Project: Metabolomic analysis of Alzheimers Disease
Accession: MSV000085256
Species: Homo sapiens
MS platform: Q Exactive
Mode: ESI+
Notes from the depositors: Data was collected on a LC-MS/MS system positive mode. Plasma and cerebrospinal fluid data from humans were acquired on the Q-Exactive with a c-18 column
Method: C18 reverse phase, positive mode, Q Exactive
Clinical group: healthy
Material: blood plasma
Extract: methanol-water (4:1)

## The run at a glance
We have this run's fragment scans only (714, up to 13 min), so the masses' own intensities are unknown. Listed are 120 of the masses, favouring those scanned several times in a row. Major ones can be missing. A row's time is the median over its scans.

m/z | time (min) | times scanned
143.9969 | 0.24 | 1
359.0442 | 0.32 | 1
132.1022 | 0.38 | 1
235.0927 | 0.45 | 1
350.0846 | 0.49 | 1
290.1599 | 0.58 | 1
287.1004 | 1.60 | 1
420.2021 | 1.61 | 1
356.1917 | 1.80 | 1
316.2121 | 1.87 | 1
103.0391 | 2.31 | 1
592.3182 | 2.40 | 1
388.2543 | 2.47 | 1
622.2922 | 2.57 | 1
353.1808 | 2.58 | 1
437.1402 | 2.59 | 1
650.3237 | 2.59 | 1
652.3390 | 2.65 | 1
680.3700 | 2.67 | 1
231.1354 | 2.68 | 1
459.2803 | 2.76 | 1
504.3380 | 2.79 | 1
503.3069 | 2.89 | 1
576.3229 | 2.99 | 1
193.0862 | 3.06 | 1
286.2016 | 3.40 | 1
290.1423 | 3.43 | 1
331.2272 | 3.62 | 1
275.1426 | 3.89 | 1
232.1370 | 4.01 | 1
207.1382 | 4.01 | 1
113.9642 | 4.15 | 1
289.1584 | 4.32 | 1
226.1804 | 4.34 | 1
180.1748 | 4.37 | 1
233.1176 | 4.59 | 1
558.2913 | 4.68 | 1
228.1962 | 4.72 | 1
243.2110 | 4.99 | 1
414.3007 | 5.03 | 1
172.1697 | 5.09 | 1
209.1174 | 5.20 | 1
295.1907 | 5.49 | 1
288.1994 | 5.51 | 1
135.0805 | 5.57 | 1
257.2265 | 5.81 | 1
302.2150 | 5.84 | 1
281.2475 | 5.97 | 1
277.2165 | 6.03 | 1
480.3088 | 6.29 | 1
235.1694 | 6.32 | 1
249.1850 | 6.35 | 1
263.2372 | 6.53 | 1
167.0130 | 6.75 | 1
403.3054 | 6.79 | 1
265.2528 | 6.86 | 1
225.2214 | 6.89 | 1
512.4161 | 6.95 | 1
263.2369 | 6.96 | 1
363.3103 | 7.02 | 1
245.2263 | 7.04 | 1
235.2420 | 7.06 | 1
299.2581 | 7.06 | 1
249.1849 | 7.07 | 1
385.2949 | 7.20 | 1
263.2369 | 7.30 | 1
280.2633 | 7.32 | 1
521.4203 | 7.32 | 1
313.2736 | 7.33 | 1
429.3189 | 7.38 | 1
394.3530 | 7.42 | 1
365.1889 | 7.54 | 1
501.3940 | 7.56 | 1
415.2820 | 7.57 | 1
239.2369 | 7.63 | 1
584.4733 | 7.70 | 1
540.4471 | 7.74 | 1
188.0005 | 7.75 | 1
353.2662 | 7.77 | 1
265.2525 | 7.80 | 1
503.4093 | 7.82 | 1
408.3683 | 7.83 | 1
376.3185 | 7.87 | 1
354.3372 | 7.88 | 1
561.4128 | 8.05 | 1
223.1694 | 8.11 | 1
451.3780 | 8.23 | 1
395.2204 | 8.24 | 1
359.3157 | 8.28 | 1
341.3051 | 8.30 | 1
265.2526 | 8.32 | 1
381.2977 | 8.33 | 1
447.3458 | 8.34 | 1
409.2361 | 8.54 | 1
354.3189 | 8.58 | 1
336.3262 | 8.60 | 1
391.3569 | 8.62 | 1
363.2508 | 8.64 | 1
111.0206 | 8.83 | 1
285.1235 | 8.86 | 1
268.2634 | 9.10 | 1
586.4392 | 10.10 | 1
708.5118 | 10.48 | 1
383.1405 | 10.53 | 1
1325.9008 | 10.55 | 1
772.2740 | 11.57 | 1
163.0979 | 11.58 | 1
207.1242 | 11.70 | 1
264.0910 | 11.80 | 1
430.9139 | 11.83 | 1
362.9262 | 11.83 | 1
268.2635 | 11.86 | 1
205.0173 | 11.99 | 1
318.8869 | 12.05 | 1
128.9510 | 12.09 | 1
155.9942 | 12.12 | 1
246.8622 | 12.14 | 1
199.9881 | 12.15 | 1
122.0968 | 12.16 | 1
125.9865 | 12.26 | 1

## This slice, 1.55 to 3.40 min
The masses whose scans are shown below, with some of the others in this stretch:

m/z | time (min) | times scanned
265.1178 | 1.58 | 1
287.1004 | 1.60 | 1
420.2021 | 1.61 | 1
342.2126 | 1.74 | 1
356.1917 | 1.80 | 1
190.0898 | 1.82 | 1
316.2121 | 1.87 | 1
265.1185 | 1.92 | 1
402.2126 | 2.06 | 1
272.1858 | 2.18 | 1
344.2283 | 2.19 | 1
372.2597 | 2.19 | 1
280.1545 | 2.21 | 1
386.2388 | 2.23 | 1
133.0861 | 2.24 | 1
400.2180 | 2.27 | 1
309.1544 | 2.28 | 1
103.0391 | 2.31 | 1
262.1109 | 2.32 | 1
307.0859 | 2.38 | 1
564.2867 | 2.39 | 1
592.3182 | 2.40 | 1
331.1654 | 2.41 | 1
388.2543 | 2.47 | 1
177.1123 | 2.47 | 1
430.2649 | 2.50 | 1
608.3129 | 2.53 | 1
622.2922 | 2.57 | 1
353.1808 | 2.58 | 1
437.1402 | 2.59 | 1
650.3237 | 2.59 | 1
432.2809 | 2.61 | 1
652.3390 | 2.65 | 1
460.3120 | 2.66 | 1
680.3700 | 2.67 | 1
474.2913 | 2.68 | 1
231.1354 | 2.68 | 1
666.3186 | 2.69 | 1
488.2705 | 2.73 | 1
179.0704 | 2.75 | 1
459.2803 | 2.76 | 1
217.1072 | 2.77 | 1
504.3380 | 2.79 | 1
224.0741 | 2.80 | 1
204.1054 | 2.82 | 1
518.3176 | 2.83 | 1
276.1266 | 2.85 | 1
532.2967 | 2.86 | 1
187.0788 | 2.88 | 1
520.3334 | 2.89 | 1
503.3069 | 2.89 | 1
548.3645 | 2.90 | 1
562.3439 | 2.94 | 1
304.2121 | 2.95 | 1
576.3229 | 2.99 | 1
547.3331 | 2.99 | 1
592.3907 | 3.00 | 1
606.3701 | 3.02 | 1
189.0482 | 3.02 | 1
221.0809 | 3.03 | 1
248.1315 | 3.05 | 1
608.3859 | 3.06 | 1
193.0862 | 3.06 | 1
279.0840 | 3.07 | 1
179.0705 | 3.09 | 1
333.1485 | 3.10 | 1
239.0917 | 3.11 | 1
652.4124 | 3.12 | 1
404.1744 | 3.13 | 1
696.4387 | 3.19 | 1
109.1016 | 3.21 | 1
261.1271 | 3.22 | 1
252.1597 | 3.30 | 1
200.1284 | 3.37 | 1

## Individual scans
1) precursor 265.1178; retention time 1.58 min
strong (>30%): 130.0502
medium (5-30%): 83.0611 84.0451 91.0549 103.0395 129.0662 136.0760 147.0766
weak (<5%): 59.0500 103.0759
C13H16N2O4, seen as [M+H]+. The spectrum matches Phenylacetylglutamine, NC(=O)CCC(NC(=O)Cc1ccccc1)C(=O)O (MSI level 2). (Carboxylic acids and derivatives).
Assigned peaks:
83.0611 = C4H7N2+
84.0451 = C4H6NO+
91.0549 = C7H7+ benzyl/tropylium
129.0662 = C5H9N2O2+
130.0502 = C5H8NO3+
136.0760 = C8H10NO+
147.0766 = C5H11N2O3+

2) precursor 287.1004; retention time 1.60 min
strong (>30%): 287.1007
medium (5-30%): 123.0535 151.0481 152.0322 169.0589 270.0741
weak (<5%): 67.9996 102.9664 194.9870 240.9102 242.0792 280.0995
Elutes with scan 1, and the two masses fit one molecule, C13H16N2O4, as [M+H]+ there and [M+Na]+ here. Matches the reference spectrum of Phenylacetylglutamine. Formula C13H16N2O4, ion [M+Na]+, structure C(=O)(O)C(CCC(N)=O)NC(=O)Cc1ccccc1. Belongs to Carboxylic acids and derivatives.
Assigned peaks:
123.0535 = C4H8N2NaO+
151.0481 = C5H8N2NaO2+
152.0322 = C5H7NNaO3+
169.0589 = C5H10N2NaO3+
270.0741 = C13H13NNaO4+ loss of NH3
287.1007 = C13H16N2NaO4+ (precursor)

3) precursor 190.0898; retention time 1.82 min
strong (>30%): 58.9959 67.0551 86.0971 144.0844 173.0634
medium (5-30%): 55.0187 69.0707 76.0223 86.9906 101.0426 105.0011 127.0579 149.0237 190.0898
Likely formula C8H15NO2S ([M+H]+, ion C8H16NO2S+). Confidence 1.00. Likely class: Carboxylic acids and derivatives.
Assigned peaks:
55.0187 = C3H3O+
58.9959 = C2H3S+
67.0551 = C5H7+
69.0707 = C5H9+
76.0223 = C2H6NS+
86.0971 = C5H12N+
86.9906 = C3H3OS+
101.0426 = C5H9S+ loss of C3H7NO2
105.0011 = C3H5O2S+ loss of C5H11N
127.0579 = C7H11S+ loss of CH5NO2
144.0844 = C7H14NS+ loss of CH2O2
173.0634 = C8H13O2S+ loss of NH3
190.0898 = C8H16NO2S+ (precursor)
Possible structures for C8H15NO2S [M+H]+ (probability):
2-(2-methylpropyl)-1,3-thiazolidine-4-carboxylic acid, CC(C)CC1NC(C(=O)O)CS1: 35%
2-butyl-1,3-thiazolidine-4-carboxylic acid, CCCCC1NC(C(=O)O)CS1: 17%
2-butan-2-yl-1,3-thiazolidine-4-carboxylic acid, CCC(C)C1NC(C(=O)O)CS1: 3%
none of these: 45%

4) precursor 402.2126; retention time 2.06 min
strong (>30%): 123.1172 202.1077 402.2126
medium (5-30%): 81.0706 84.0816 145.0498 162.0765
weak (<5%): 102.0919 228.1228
The ion is C19H32NO8+. Confidence 0.98. Likely class: Carboxylic acids and derivatives.
Assigned peaks:
81.0706 = C6H9+
84.0816 = C5H10N+
102.0919 = C5H12NO+
123.1172 = C9H15+
145.0498 = C6H9O4+
162.0765 = C6H12NO4+
202.1077 = C9H16NO4+
402.2126 = C19H32NO8+ (precursor)

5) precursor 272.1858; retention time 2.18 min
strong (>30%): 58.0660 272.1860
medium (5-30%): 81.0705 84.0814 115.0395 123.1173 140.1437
Likely formula C14H25NO4 ([M+H]+, ion C14H26NO4+). Confidence 0.98. Likely class: Fatty Acyls.
Assigned peaks:
58.0660 = C3H8N+
81.0705 = C6H9+
84.0814 = C5H10N+
115.0395 = C5H7O3+
123.1173 = C9H15+
140.1437 = C9H18N+
272.1860 = C14H26NO4+ (precursor)
Possible structures for C14H25NO4 [M+H]+ (probability):
COC(=O)CCC(=O)OC1CC(C)(C)NC(C)(C)C1: 25%
CC1(C)CC(OC(=O)CCCC(=O)O)CC(C)(C)N1: 23%
CC(CC(=O)OC1CC(C)(C)NC(C)(C)C1)C(=O)O: 4%
none of these: 48%

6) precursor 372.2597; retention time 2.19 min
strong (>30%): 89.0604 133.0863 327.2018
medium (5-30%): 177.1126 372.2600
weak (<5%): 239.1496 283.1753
Likely formula C16H34O8 ([M+NH4]+, ion C16H38NO8+). Confidence 0.96.
Assigned peaks:
89.0604 = C4H9O2+
133.0863 = C6H13O3+
177.1126 = C8H17O4+
239.1496 = C10H23O6+
283.1753 = C12H27O7+ loss of C4H11NO
327.2018 = C14H31O8+ loss of C2H7N
372.2600 = C16H38NO8+ (precursor)
Possible structures for C16H34O8 [M+NH4]+ (probability):
CCOCCOCCOCCOCCOCCOCCOCCO: 20%
none of these: 80%

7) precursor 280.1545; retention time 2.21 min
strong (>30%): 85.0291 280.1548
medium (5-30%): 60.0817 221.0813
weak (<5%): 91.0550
C15H22NO4, seen as [M]+. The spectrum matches Phenylacetyl-carnitine, C[N+](C)(C)CC(CC(=O)O)OC(=O)Cc1ccccc1 (MSI level 2).
Assigned peaks:
60.0817 = C3H10N+ protonated trimethylamine
85.0291 = C4H5O2+ acylcarnitine marker
91.0550 = C7H7+ benzyl/tropylium
221.0813 = C12H13O4+ loss of C3H9N
280.1548 = C15H22NO4+ (precursor)

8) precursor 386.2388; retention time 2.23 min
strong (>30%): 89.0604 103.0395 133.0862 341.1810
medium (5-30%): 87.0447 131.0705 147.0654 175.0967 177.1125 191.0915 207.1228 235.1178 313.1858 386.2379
Likely formula C16H32O9 ([M+NH4]+, ion C16H36NO9+). Confidence 0.97.
Assigned peaks:
87.0447 = C4H7O2+
89.0604 = C4H9O2+
103.0395 = C4H7O3+
131.0705 = C6H11O3+
133.0862 = C6H13O3+
147.0654 = C6H11O4+
175.0967 = C8H15O4+
177.1125 = C8H17O4+
191.0915 = C8H15O5+
207.1228 = C9H19O5+
341.1810 = C14H29O9+ loss of C2H7N
386.2379 = C16H36NO9+ (precursor)
Possible structures for C16H32O9 [M+NH4]+ (probability):
CCOC(=O)COCCOCCOCCOCCOCCOCCO: 14%
none of these: 86%

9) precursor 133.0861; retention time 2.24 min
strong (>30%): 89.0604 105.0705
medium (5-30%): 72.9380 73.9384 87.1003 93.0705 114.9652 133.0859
The ion is C6H13O3+. May be an in-source fragment. Confidence 0.99.
Assigned peaks:
89.0604 = C4H9O2+ loss of C2H4O
133.0859 = C6H13O3+ (precursor)

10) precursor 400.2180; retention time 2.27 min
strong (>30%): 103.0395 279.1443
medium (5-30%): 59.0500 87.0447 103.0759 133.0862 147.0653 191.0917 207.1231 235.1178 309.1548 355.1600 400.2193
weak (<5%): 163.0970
Likely formula C16H30O10 ([M+NH4]+, ion C16H34NO10+). Confidence 0.92. Likely class: Carboxylic acids and derivatives.
Assigned peaks:
59.0500 = C3H7O+
87.0447 = C4H7O2+
103.0395 = C4H7O3+
103.0759 = C5H11O2+
133.0862 = C6H13O3+
147.0653 = C6H11O4+
163.0970 = C7H15O4+
191.0917 = C8H15O5+
207.1231 = C9H19O5+
235.1178 = C10H19O6+
279.1443 = C12H23O7+
309.1548 = C13H25O8+ loss of C3H9NO2
400.2193 = C16H34NO10+ (precursor)
Possible structures for C16H30O10 [M+NH4]+ (probability):
COC(=O)CCOCCOCCOCCOCCOCCOCC(=O)O: 14%
CCOC(=O)COCCOCCOCCOCCOCCOCC(=O)O (in silico): 11%
none of these: 75%

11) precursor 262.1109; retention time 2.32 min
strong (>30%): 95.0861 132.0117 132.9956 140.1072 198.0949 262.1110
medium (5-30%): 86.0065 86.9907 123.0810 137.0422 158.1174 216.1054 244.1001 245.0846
Likely formula C11H19NO4S ([M+H]+, ion C11H20NO4S+). Confidence 0.93.
Assigned peaks:
86.0065 = C3H4NS+
86.9907 = C3H3OS+
95.0861 = C7H11+
123.0810 = C8H11O+
132.0117 = C4H6NO2S+
132.9956 = C4H5O3S+
137.0422 = C8H9S+
140.1072 = C8H14NO+
158.1174 = C8H16NO2+
198.0949 = C10H16NOS+ loss of CH2O2 + H2O
216.1054 = C10H18NO2S+ loss of CH2O2
245.0846 = C11H17O4S+ loss of NH3
262.1110 = C11H20NO4S+ (precursor)
Possible structures for C11H19NO4S [M+H]+ (probability):
O=C(O)CCCCCCC1NC(C(=O)O)CS1 (in silico): 18%
none of these: 82%

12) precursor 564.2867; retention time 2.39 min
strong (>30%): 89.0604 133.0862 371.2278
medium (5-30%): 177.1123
Likely formula C22H42O15 ([M+NH4]+, ion C22H46NO15+). Confidence 0.99.
Assigned peaks:
89.0604 = C4H9O2+
133.0862 = C6H13O3+
177.1123 = C8H17O4+
371.2278 = C16H35O9+
Possible structures for C22H42O15 [M+NH4]+ (probability):
O=C(O)C1OC(OCCOCCOCCOCCOCCOCCOCCOCCO)C(O)C(O)C1O (in silico): 16%
none of these: 84%

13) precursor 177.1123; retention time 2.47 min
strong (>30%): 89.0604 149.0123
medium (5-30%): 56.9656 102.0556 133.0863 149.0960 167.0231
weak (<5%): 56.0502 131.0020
The ion is C8H17O4+. Confidence 0.98.
Assigned peaks:
89.0604 = C4H9O2+ loss of C4H8O2
133.0863 = C6H13O3+ loss of C2H4O

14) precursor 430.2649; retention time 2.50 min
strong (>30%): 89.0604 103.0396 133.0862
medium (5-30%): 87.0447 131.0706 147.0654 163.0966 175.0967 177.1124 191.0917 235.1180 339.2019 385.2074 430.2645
Likely formula C18H36O10 ([M+NH4]+, ion C18H40NO10+). Confidence 0.94.
Assigned peaks:
87.0447 = C4H7O2+
89.0604 = C4H9O2+
103.0396 = C4H7O3+
131.0706 = C6H11O3+
133.0862 = C6H13O3+
147.0654 = C6H11O4+
163.0966 = C7H15O4+
175.0967 = C8H15O4+
177.1124 = C8H17O4+
191.0917 = C8H15O5+
235.1180 = C10H19O6+
339.2019 = C15H31O8+ loss of C3H9NO2
385.2074 = C16H33O10+ loss of C2H7N
430.2645 = C18H40NO10+ (precursor)
Possible structures for C18H36O10 [M+NH4]+ (probability):
CCOC(=O)COCCOCCOCCOCCOCCOCCOCCO: 35%
COC(=O)CCOCCOCCOCCOCCOCCOCCOCCO: 13%
none of these: 52%

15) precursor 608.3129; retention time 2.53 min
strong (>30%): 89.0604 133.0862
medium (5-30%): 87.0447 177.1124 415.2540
Likely formula C24H46O16 ([M+NH4]+, ion C24H50NO16+). Confidence 0.96. Likely class: Organooxygen compounds.
Assigned peaks:
87.0447 = C4H7O2+
89.0604 = C4H9O2+
133.0862 = C6H13O3+
177.1124 = C8H17O4+
415.2540 = C18H39O10+
Possible structures for C24H46O16 [M+NH4]+ (probability):
O=C(O)C1OC(OCCOCCOCCOCCOCCOCCOCCOCCOCCO)C(O)C(O)C1O (in silico): 12%
none of these: 88%

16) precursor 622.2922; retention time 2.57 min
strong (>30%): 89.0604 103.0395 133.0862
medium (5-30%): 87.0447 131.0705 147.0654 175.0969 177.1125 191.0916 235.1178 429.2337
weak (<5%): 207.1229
Likely formula C24H44O17 ([M+NH4]+, ion C24H48NO17+). Confidence 0.97. Likely class: Organooxygen compounds.
Assigned peaks:
87.0447 = C4H7O2+
89.0604 = C4H9O2+
103.0395 = C4H7O3+
131.0705 = C6H11O3+
133.0862 = C6H13O3+
147.0654 = C6H11O4+
175.0969 = C8H15O4+
177.1125 = C8H17O4+
191.0916 = C8H15O5+
207.1229 = C9H19O5+
235.1178 = C10H19O6+
429.2337 = C18H37O11+
Possible structures for C24H44O17 [M+NH4]+ (probability):
O=C(COCCOCCOCCOCCOCCOCCOCCOCCO)OC1OC(C(=O)O)C(O)C(O)C1O (in silico): 14%
none of these: 86%

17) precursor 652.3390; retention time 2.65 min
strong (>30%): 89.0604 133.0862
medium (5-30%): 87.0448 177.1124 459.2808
Likely formula C26H50O17 ([M+NH4]+, ion C26H54NO17+). Confidence 0.97. Likely class: Organooxygen compounds.
Assigned peaks:
87.0448 = C4H7O2+
89.0604 = C4H9O2+
133.0862 = C6H13O3+
177.1124 = C8H17O4+
459.2808 = C20H43O11+
Possible structures for C26H50O17 [M+NH4]+ (probability):
O=C(O)C1OC(OCCOCCOCCOCCOCCOCCOCCOCCOCCOCCO)C(O)C(O)C1O (in silico): 15%
none of these: 85%

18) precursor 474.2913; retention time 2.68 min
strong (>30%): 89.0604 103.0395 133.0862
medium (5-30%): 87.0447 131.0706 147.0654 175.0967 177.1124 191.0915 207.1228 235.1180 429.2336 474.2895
Likely formula C20H40O11 ([M+NH4]+, ion C20H44NO11+). Confidence 0.98.
Assigned peaks:
87.0447 = C4H7O2+
89.0604 = C4H9O2+
103.0395 = C4H7O3+
131.0706 = C6H11O3+
133.0862 = C6H13O3+
147.0654 = C6H11O4+
175.0967 = C8H15O4+
177.1124 = C8H17O4+
191.0915 = C8H15O5+
207.1228 = C9H19O5+
235.1180 = C10H19O6+
429.2336 = C18H37O11+ loss of C2H7N
474.2895 = C20H44NO11+ (precursor)
Possible structures for C20H40O11 [M+NH4]+ (probability):
CCOC(=O)COCCOCCOCCOCCOCCOCCOCCOCCO (in silico): 19%
none of these: 81%

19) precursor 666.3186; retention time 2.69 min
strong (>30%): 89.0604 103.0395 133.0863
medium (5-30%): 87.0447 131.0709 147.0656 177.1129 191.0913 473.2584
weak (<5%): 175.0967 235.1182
Likely formula C26H48O18 ([M+NH4]+, ion C26H52NO18+). Confidence 0.96. Likely class: Organooxygen compounds.
Assigned peaks:
87.0447 = C4H7O2+
89.0604 = C4H9O2+
103.0395 = C4H7O3+
131.0709 = C6H11O3+
133.0863 = C6H13O3+
147.0656 = C6H11O4+
175.0967 = C8H15O4+
177.1129 = C8H17O4+
191.0913 = C8H15O5+
235.1182 = C10H19O6+
Possible structures for C26H48O18 [M+NH4]+ (probability):
O=C(COCCOCCOCCOCCOCCOCCOCCOCCOCCO)OC1OC(C(=O)O)C(O)C(O)C1O (in silico): 9%
O=C(O)COCCOCCOCCOCCOCCOCCOCCOCCOCCOC1OC(C(=O)O)C(O)C(O)C1O (in silico): 4%
none of these: 87%

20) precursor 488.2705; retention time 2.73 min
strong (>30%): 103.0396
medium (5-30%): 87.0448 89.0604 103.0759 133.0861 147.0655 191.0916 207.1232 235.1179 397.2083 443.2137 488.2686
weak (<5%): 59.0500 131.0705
Likely formula C20H38O12 ([M+NH4]+, ion C20H42NO12+). Confidence 0.90.
Assigned peaks:
59.0500 = C3H7O+
87.0448 = C4H7O2+
89.0604 = C4H9O2+
103.0396 = C4H7O3+
103.0759 = C5H11O2+
131.0705 = C6H11O3+
133.0861 = C6H13O3+
147.0655 = C6H11O4+
191.0916 = C8H15O5+
207.1232 = C9H19O5+
235.1179 = C10H19O6+
397.2083 = C17H33O10+ loss of C3H9NO2
443.2137 = C18H35O12+ loss of C2H7N
488.2686 = C20H42NO12+ (precursor)
Possible structures for C20H38O12 [M+NH4]+ (probability):
CCOC(=O)COCCOCCOCCOCCOCCOCCOCCOCC(=O)O (in silico): 15%
COC(=O)CCOCCOCCOCCOCCOCCOCCOCCOCC(=O)O: 13%
COC(=O)COCCOCCOCCOCCOCCOCCOCCOCC(=O)OC: 4%
CC(=O)OCCOCCOCCOCCOCCOCCOCCOCCOCC(=O)O: 3%
none of these: 65%

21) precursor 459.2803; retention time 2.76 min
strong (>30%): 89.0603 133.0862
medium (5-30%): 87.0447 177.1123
The ion is C20H43O11+. Confidence 0.99. Likely class: Organooxygen compounds.
Assigned peaks:
87.0447 = C4H7O2+
89.0603 = C4H9O2+
133.0862 = C6H13O3+
177.1123 = C8H17O4+

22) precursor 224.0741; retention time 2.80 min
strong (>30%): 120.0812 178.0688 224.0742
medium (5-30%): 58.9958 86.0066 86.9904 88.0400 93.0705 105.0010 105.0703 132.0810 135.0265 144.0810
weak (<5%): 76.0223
Likely formula C11H13NO2S ([M+H]+, ion C11H14NO2S+). Confidence 0.99. Likely class: Carboxylic acids and derivatives.
Assigned peaks:
58.9958 = C2H3S+
76.0223 = C2H6NS+
86.0066 = C3H4NS+
86.9904 = C3H3OS+
88.0400 = C3H6NO2+
93.0705 = C7H9+
105.0010 = C3H5O2S+
105.0703 = C8H9+
120.0812 = C8H10N+
132.0810 = C9H10N+ loss of C2H4O2S
135.0265 = C8H7S+ loss of C3H7NO2
144.0810 = C10H10N+ loss of CH4O2S
178.0688 = C10H12NS+ loss of CH2O2
224.0742 = C11H14NO2S+ (precursor)
Possible structures for C11H13NO2S [M+H]+ (probability):
2-(4-methylphenyl)-1,3-thiazolidine-4-carboxylic acid, Cc1ccc(C2NC(C(=O)O)CS2)cc1: 40%
2-(2-methylphenyl)-1,3-thiazolidine-4-carboxylic acid, Cc1ccccc1C1NC(C(=O)O)CS1: 5%
2-(3-methylphenyl)-1,3-thiazolidine-4-carboxylic acid, Cc1cccc(C2NC(C(=O)O)CS2)c1: 5%
none of these: 50%

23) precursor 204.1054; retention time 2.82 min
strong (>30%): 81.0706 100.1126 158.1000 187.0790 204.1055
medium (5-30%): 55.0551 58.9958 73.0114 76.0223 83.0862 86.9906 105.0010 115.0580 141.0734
The ion is C9H18NO2S+. Confidence 1.00.
Assigned peaks:
55.0551 = C4H7+
58.9958 = C2H3S+
73.0114 = C3H5S+
76.0223 = C2H6NS+
81.0706 = C6H9+
83.0862 = C6H11+
86.9906 = C3H3OS+
100.1126 = C6H14N+
105.0010 = C3H5O2S+ loss of C6H13N
115.0580 = C6H11S+ loss of C3H7NO2
141.0734 = C8H13S+ loss of CH5NO2
158.1000 = C8H16NS+ loss of CH2O2
187.0790 = C9H15O2S+ loss of NH3
204.1055 = C9H18NO2S+ (precursor)

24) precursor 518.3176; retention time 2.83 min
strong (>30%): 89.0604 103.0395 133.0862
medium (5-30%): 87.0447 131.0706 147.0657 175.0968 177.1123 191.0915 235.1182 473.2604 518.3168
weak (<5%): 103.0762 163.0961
Likely formula C22H44O12 ([M+NH4]+, ion C22H48NO12+). Confidence 0.94. Likely class: Carboxylic acids and derivatives.
Assigned peaks:
87.0447 = C4H7O2+
89.0604 = C4H9O2+
103.0395 = C4H7O3+
103.0762 = C5H11O2+
131.0706 = C6H11O3+
133.0862 = C6H13O3+
147.0657 = C6H11O4+
163.0961 = C7H15O4+
175.0968 = C8H15O4+
177.1123 = C8H17O4+
191.0915 = C8H15O5+
235.1182 = C10H19O6+
473.2604 = C20H41O12+ loss of C2H7N
518.3168 = C22H48NO12+ (precursor)
Possible structures for C22H44O12 [M+NH4]+ (probability):
CCOC(=O)COCCOCCOCCOCCOCCOCCOCCOCCOCCO (in silico): 20%
COC(=O)CCOCCOCCOCCOCCOCCOCCOCCOCCOCCO: 3%
none of these: 77%

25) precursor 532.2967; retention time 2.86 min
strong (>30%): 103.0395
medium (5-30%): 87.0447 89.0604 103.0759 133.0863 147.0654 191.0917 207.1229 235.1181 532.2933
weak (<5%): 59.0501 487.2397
Likely formula C22H42O13 ([M+NH4]+, ion C22H46NO13+). Confidence 0.98.
Assigned peaks:
59.0501 = C3H7O+
87.0447 = C4H7O2+
89.0604 = C4H9O2+
103.0395 = C4H7O3+
103.0759 = C5H11O2+
133.0863 = C6H13O3+
147.0654 = C6H11O4+
191.0917 = C8H15O5+
207.1229 = C9H19O5+
235.1181 = C10H19O6+
487.2397 = C20H39O13+ loss of C2H7N
532.2933 = C22H46NO13+ (precursor)
Possible structures for C22H42O13 [M+NH4]+ (probability):
COC(=O)CCOCCOCCOCCOCCOCCOCCOCCOCCOCC(=O)O: 21%
O=CCOCCOCCOCCOCCOCCOCCOCCOCCOCCOCC(=O)O: 18%
COC(=O)COCCOCCOCCOCCOCCOCCOCCOCCOCC(=O)OC: 6%
CC(=O)OCCOCCOCCOCCOCCOCCOCCOCCOCCOCC(=O)O: 6%
none of these: 49%

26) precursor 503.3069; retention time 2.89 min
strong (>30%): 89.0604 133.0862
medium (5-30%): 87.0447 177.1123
undecaethylene glycol, C22H46O12, [M+H]+, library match (level 2). SMILES OCCOCCOCCOCCOCCOCCOCCOCCOCCOCCOCCO. Class: Organic oxygen compounds / Organooxygen compounds.
Assigned peaks:
87.0447 = C4H7O2+
89.0604 = C4H9O2+
133.0862 = C6H13O3+
177.1123 = C8H17O4+

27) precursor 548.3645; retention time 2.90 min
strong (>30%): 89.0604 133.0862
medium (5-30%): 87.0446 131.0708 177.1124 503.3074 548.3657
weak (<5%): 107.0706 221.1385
Likely formula C24H50O12 ([M+NH4]+, ion C24H54NO12+). Confidence 0.95. Likely class: Organooxygen compounds.
Assigned peaks:
87.0446 = C4H7O2+
89.0604 = C4H9O2+
107.0706 = C4H11O3+
131.0708 = C6H11O3+
133.0862 = C6H13O3+
177.1124 = C8H17O4+
221.1385 = C10H21O5+
503.3074 = C22H47O12+ loss of C2H7N
548.3657 = C24H54NO12+ (precursor)
Possible structures for C24H50O12 [M+NH4]+ (probability):
CCOCCOCCOCCOCCOCCOCCOCCOCCOCCOCCOCCO (in silico): 13%
none of these: 87%

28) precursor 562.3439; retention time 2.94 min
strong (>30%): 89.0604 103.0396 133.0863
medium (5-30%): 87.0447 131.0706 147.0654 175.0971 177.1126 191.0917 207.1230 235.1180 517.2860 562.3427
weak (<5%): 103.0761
Likely formula C24H48O13 ([M+NH4]+, ion C24H52NO13+). Confidence 0.99. Likely class: Carboxylic acids and derivatives.
Assigned peaks:
87.0447 = C4H7O2+
89.0604 = C4H9O2+
103.0396 = C4H7O3+
103.0761 = C5H11O2+
131.0706 = C6H11O3+
133.0863 = C6H13O3+
147.0654 = C6H11O4+
175.0971 = C8H15O4+
177.1126 = C8H17O4+
191.0917 = C8H15O5+
207.1230 = C9H19O5+
235.1180 = C10H19O6+
517.2860 = C22H45O13+ loss of C2H7N
562.3427 = C24H52NO13+ (precursor)
Possible structures for C24H48O13 [M+NH4]+ (probability):
CCOC(=O)COCCOCCOCCOCCOCCOCCOCCOCCOCCOCCO (in silico): 19%
COC(=O)CCOCCOCCOCCOCCOCCOCCOCCOCCOCCOCCO: 3%
none of these: 78%

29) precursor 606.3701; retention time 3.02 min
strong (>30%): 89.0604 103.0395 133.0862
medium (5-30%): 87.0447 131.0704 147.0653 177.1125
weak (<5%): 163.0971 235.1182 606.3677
Likely formula C26H52O14 ([M+NH4]+, ion C26H56NO14+). Confidence 0.99.
Assigned peaks:
87.0447 = C4H7O2+
89.0604 = C4H9O2+
103.0395 = C4H7O3+
131.0704 = C6H11O3+
133.0862 = C6H13O3+
147.0653 = C6H11O4+
163.0971 = C7H15O4+
177.1125 = C8H17O4+
235.1182 = C10H19O6+
606.3677 = C26H56NO14+ (precursor)
Possible structures for C26H52O14 [M+NH4]+ (probability):
CCOC(=O)COCCOCCOCCOCCOCCOCCOCCOCCOCCOCCOCCO (in silico): 11%
COC(=O)CCOCCOCCOCCOCCOCCOCCOCCOCCOCCOCCOCCO: 6%
none of these: 83%

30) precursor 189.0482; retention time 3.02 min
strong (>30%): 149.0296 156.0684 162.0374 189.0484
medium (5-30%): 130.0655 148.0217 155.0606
Likely formula C10H8N2S ([M+H]+, ion C10H9N2S+). Confidence 0.86.
Assigned peaks:
130.0655 = C9H8N+ loss of CHNS
148.0217 = C8H6NS+ loss of C2H3N
149.0296 = C8H7NS+•
155.0606 = C10H7N2+ loss of H2S
156.0684 = C10H8N2+•
162.0374 = C9H8NS+ loss of HCN
189.0484 = C10H9N2S+ (precursor)

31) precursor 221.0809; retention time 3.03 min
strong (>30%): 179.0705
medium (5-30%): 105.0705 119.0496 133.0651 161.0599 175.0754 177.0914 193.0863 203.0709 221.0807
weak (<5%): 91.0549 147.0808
The ion is C12H13O4+. Confidence 1.00.
Assigned peaks:
91.0549 = C7H7+
105.0705 = C8H9+
119.0496 = C8H7O+
133.0651 = C9H9O+ loss of C3H4O3
147.0808 = C10H11O+ loss of C2H2O3
161.0599 = C10H9O2+ loss of C2H4O2
175.0754 = C11H11O2+ loss of CH2O2
177.0914 = C11H13O2+ loss of CO2
179.0705 = C10H11O3+ loss of C2H2O
193.0863 = C11H13O3+ loss of CO
203.0709 = C12H11O3+ loss of H2O
221.0807 = C12H13O4+ (precursor)

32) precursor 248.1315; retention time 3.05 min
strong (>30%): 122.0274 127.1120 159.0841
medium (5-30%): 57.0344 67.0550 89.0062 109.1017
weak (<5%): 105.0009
Likely formula C11H21NO3S ([M+H]+, ion C11H22NO3S+). Confidence 0.98. Likely class: Carboxylic acids and derivatives.
Assigned peaks:
57.0344 = C3H5O+
67.0550 = C5H7+
89.0062 = C3H5OS+
105.0009 = C3H5O2S+
109.1017 = C8H13+
122.0274 = C3H8NO2S+
127.1120 = C8H15O+
159.0841 = C8H15OS+ loss of C3H7NO2
Possible structures for C11H21NO3S [M+H]+ (probability):
CCCCCC(=O)CCSCC(N)C(=O)O (in silico): 10%
none of these: 90%

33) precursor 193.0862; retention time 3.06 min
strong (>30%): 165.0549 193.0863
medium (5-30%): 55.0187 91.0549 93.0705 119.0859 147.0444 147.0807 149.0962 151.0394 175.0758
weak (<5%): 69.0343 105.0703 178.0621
The ion is C11H13O3+. May be an in-source fragment. Confidence 0.99.
Assigned peaks:
55.0187 = C3H3O+
69.0343 = C4H5O+
91.0549 = C7H7+
93.0705 = C7H9+
105.0703 = C8H9+ loss of C3H4O3
119.0859 = C9H11+ loss of C2H2O3
147.0444 = C9H7O2+ loss of C2H6O
147.0807 = C10H11O+ loss of CH2O2
149.0962 = C10H13O+ loss of CO2
151.0394 = C8H7O3+ loss of C3H6
165.0549 = C9H9O3+ loss of C2H4
175.0758 = C11H11O2+ loss of H2O
193.0863 = C11H13O3+ (precursor)

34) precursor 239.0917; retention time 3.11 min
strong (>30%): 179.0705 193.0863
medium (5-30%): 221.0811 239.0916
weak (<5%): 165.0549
Likely formula C12H14O5 ([M+H]+, ion C12H15O5+). Confidence 0.80.
Assigned peaks:
165.0549 = C9H9O3+ loss of C3H6O2
179.0705 = C10H11O3+ loss of C2H4O2
193.0863 = C11H13O3+ loss of CH2O2
221.0811 = C12H13O4+ loss of H2O
239.0916 = C12H15O5+ (precursor)
Possible structures for C12H14O5 [M+H]+ (probability):
3-carboxy-4-methyl-5-propylene-2-furanpropanoic acid, CC=Cc1oc(CCC(=O)O)c(C(=O)O)c1C: 34%
3,4-dimethyl-5-carboxyethyl-2-furanacrylic acid, Cc1c(C=CC(=O)O)oc(CCC(=O)O)c1C: 5%
none of these: 61%

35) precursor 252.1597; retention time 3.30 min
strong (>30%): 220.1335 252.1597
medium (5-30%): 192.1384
Likely formula C14H21NO3 ([M+H]+, ion C14H22NO3+). Confidence 0.99.
Assigned peaks:
192.1384 = C12H18NO+ loss of C2H4O2
220.1335 = C13H18NO2+ loss of CH4O
252.1597 = C14H22NO3+ (precursor)
Possible structures for C14H21NO3 [M+H]+ (probability):
COC(=O)CCCCCCCc1ccc(O)cn1 (in silico): 10%
none of these: 90%

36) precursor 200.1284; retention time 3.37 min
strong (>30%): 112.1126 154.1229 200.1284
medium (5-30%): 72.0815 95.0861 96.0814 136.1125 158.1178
Likely formula C10H17NO3 ([M+H]+, ion C10H18NO3+). Confidence 0.75. Likely class: Carboxylic acids and derivatives.
Assigned peaks:
72.0815 = C4H10N+
95.0861 = C7H11+
96.0814 = C6H10N+
112.1126 = C7H14N+ loss of C3H4O3
136.1125 = C9H14N+ loss of CH2O2 + H2O
154.1229 = C9H16NO+ loss of CH2O2
158.1178 = C8H16NO2+ loss of C2H2O
200.1284 = C10H18NO3+ (precursor)
Possible structures for C10H17NO3 [M+H]+ (probability):
3-methyl-2-[[(Z)-4-oxopent-2-en-2-yl]amino]butanoic acid, CC(=O)C=C(C)NC(C(=O)O)C(C)C: 45%
none of these: 55%

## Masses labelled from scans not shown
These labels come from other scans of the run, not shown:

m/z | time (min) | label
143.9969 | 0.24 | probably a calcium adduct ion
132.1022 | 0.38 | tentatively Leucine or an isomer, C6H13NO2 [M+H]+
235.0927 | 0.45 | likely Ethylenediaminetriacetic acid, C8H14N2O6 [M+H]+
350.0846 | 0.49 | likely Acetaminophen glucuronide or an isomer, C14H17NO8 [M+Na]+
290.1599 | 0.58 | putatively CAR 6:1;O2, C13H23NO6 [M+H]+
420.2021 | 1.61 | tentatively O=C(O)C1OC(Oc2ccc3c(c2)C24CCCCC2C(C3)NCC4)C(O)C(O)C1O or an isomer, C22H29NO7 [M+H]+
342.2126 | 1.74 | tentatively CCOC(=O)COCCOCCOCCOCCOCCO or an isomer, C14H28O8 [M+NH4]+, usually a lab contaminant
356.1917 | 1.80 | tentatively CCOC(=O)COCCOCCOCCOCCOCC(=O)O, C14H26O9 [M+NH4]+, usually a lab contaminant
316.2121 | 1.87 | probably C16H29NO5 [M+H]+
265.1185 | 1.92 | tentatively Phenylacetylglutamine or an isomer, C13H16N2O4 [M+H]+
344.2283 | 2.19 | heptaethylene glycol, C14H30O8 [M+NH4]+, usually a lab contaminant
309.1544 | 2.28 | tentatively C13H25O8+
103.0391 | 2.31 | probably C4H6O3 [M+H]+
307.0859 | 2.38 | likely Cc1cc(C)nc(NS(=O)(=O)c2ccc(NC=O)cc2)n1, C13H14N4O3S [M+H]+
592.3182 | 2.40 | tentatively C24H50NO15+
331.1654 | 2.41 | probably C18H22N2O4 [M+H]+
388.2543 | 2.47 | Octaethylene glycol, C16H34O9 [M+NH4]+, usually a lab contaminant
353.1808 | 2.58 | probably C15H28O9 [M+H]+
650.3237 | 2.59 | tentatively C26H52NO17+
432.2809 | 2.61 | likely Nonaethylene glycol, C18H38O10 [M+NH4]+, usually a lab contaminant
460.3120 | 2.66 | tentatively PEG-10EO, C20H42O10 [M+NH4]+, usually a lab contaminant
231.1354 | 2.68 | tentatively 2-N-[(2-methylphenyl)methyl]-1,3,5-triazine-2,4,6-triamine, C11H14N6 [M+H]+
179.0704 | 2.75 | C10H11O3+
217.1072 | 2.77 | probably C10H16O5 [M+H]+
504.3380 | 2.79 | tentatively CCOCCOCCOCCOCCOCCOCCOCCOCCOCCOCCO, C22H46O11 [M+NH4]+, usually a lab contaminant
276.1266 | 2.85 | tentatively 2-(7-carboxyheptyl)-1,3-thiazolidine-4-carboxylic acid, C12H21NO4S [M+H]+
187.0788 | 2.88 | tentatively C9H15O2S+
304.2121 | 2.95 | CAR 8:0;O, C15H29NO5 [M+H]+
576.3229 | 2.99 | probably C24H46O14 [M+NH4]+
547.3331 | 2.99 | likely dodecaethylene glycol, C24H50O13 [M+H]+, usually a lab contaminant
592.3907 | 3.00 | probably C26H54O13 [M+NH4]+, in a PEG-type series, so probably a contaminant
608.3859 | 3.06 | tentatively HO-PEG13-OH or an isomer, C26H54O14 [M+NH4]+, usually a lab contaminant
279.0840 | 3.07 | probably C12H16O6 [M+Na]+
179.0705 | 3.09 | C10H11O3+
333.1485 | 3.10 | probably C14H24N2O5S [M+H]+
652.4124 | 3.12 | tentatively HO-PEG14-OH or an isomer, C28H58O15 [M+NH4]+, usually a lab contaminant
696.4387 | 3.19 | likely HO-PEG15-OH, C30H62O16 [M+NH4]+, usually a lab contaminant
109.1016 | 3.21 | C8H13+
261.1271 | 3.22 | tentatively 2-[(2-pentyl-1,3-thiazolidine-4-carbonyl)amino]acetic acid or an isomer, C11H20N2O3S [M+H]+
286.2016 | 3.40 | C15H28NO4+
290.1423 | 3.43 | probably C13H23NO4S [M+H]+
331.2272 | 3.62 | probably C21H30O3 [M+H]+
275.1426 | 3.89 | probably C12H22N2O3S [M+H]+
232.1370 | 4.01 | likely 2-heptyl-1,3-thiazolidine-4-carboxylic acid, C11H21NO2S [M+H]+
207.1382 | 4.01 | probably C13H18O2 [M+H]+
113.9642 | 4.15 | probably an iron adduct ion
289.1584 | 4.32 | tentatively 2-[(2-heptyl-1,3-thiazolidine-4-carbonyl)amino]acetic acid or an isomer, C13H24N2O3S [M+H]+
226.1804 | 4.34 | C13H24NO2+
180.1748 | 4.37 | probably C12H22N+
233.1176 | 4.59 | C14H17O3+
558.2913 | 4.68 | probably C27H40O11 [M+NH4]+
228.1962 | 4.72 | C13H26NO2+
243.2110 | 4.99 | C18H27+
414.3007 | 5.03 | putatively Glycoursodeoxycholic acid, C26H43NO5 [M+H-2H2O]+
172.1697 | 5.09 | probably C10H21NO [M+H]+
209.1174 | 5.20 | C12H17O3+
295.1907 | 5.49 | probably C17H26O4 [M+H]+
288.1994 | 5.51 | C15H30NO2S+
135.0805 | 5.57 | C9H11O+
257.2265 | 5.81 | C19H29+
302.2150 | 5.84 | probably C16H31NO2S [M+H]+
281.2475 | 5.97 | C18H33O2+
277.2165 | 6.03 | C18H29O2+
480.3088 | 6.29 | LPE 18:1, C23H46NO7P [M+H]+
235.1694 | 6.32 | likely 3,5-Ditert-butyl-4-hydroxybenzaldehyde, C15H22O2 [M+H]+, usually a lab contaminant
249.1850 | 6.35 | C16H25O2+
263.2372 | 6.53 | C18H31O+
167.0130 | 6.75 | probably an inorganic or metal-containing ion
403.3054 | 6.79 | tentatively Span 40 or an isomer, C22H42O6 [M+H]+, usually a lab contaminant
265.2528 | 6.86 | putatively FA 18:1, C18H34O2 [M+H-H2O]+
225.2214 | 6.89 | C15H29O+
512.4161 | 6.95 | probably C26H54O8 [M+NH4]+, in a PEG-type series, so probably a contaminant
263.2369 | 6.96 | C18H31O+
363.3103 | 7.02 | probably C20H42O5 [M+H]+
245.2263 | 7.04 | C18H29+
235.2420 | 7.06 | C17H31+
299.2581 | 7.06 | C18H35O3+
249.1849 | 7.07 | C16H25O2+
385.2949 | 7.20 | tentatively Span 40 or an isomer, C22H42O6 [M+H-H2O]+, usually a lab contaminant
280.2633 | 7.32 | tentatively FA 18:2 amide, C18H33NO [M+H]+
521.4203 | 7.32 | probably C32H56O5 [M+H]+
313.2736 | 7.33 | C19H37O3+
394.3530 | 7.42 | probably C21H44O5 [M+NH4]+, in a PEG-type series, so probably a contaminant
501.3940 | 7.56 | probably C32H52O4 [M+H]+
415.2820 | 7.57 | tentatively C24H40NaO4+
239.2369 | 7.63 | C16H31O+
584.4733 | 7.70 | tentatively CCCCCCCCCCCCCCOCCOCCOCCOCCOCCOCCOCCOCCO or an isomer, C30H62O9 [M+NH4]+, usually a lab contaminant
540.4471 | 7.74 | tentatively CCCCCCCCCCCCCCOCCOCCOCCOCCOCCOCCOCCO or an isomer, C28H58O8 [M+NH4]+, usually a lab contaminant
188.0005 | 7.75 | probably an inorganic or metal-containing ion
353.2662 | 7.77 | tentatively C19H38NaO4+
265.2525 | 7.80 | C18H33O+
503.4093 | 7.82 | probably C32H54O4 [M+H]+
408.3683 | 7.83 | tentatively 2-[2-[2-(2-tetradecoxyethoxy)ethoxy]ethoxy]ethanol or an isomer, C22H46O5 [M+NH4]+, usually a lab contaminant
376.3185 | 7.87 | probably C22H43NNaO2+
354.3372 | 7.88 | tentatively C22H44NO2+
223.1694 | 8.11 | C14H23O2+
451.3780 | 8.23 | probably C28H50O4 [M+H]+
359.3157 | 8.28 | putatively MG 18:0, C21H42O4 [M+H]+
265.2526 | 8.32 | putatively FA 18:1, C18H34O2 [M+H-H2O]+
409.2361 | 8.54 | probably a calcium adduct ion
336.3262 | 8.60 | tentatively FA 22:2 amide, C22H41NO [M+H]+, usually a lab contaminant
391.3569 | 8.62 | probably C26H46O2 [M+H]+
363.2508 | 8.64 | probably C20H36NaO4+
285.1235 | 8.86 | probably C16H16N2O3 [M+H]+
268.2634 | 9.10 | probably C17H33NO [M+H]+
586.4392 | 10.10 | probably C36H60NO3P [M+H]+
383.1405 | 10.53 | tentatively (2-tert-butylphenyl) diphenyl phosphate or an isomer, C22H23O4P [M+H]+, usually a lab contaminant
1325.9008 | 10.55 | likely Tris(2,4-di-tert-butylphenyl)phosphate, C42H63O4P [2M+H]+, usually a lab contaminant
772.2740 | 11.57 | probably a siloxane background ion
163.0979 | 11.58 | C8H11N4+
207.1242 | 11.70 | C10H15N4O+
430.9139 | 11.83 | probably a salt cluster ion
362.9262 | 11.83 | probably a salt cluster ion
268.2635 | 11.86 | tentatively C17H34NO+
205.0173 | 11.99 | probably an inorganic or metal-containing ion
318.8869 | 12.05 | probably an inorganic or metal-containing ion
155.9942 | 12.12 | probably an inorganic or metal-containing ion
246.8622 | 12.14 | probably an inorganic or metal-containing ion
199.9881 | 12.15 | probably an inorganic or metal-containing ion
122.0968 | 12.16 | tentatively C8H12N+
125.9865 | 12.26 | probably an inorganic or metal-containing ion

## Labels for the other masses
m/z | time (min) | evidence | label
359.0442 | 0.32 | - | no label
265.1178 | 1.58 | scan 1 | putatively Phenylacetylglutamine, C13H16N2O4 [M+H]+
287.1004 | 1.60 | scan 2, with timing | probably [M+Na]+ of the molecule that gives 265.1178 (putatively Phenylacetylglutamine)
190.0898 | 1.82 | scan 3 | probably C8H15NO2S [M+H]+
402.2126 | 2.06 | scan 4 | C19H32NO8+
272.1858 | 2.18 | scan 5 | probably C14H25NO4 [M+H]+
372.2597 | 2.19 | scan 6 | probably C16H34O8 [M+NH4]+, in a PEG-type series, so probably a contaminant
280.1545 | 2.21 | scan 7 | putatively Phenylacetyl-carnitine, C15H22NO4 [M]+
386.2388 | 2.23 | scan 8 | probably C16H32O9 [M+NH4]+, in a PEG-type series, so probably a contaminant
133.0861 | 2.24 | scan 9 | C6H13O3+
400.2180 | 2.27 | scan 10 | probably C16H30O10 [M+NH4]+
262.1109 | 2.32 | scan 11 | probably C11H19NO4S [M+H]+
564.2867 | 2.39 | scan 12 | probably C22H42O15 [M+NH4]+
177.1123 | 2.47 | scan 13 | C8H17O4+
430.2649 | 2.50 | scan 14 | probably C18H36O10 [M+NH4]+, in a PEG-type series, so probably a contaminant
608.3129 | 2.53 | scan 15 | probably C24H46O16 [M+NH4]+
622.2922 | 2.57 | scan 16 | probably C24H44O17 [M+NH4]+
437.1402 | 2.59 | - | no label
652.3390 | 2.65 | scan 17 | probably C26H50O17 [M+NH4]+
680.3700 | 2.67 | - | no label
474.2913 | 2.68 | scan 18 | probably C20H40O11 [M+NH4]+, in a PEG-type series, so probably a contaminant
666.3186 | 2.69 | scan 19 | probably C26H48O18 [M+NH4]+
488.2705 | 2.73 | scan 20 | probably C20H38O12 [M+NH4]+
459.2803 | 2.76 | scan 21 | C20H43O11+
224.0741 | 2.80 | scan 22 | probably C11H13NO2S [M+H]+
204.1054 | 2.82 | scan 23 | C9H18NO2S+
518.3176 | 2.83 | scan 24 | probably C22H44O12 [M+NH4]+, in a PEG-type series, so probably a contaminant
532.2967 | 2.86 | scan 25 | probably C22H42O13 [M+NH4]+
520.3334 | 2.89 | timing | probably [M+NH4]+ of the molecule that gives 503.3069 (putatively undecaethylene glycol), usually a lab contaminant
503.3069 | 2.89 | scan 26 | putatively undecaethylene glycol, C22H46O12 [M+H]+, usually a lab contaminant
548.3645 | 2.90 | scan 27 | probably C24H50O12 [M+NH4]+, in a PEG-type series, so probably a contaminant
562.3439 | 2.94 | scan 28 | probably C24H48O13 [M+NH4]+, in a PEG-type series, so probably a contaminant
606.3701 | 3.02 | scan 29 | probably C26H52O14 [M+NH4]+, in a PEG-type series, so probably a contaminant
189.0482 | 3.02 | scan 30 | probably C10H8N2S [M+H]+
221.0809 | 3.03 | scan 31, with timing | probably [M+H-H2O]+ of the molecule that gives 239.0917 (C12H14O5)
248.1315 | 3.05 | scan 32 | probably C11H21NO3S [M+H]+
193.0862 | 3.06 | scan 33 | C11H13O3+
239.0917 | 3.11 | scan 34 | probably C12H14O5 [M+H]+
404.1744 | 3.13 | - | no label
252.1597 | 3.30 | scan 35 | probably C14H21NO3 [M+H]+
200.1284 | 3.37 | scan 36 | probably C10H17NO3 [M+H]+
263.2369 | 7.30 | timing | probably [M+H-NH3]+ of the molecule that gives 280.2633 (tentatively FA 18:2 amide)
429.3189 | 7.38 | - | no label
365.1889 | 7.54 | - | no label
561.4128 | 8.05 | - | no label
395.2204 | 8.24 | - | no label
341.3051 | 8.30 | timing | probably [M+H-H2O]+ of the molecule that gives 359.3157 (putatively MG 18:0)
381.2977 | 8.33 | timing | probably [M+Na]+ of the molecule that gives 359.3157 (putatively MG 18:0)
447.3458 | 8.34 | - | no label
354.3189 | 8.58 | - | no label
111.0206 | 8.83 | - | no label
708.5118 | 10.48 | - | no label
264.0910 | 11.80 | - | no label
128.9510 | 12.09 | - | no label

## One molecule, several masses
- At 1.58 min, 2 masses probably come from one molecule, putatively Phenylacetylglutamine (C13H16N2O4): 265.1178 [M+H]+ and 287.1004 [M+Na]+.
- At 2.89 min, 2 masses probably come from one molecule, putatively undecaethylene glycol (C22H46O12), usually a lab contaminant: 503.3069 [M+H]+ and 520.3334 [M+NH4]+.
- At 3.11 min, 2 masses probably come from one molecule, C12H14O5: 239.0917 [M+H]+ and 221.0809 [M+H-H2O]+.
- At 7.32 min, 2 masses probably come from one molecule, tentatively FA 18:2 amide (C18H33NO): 280.2633 [M+H]+ and 263.2369 [M+H-NH3]+.
- At 8.28 min, 3 masses probably come from one molecule, putatively MG 18:0 (C21H42O4): 359.3157 [M+H]+, 381.2977 [M+Na]+ and 341.3051 [M+H-H2O]+.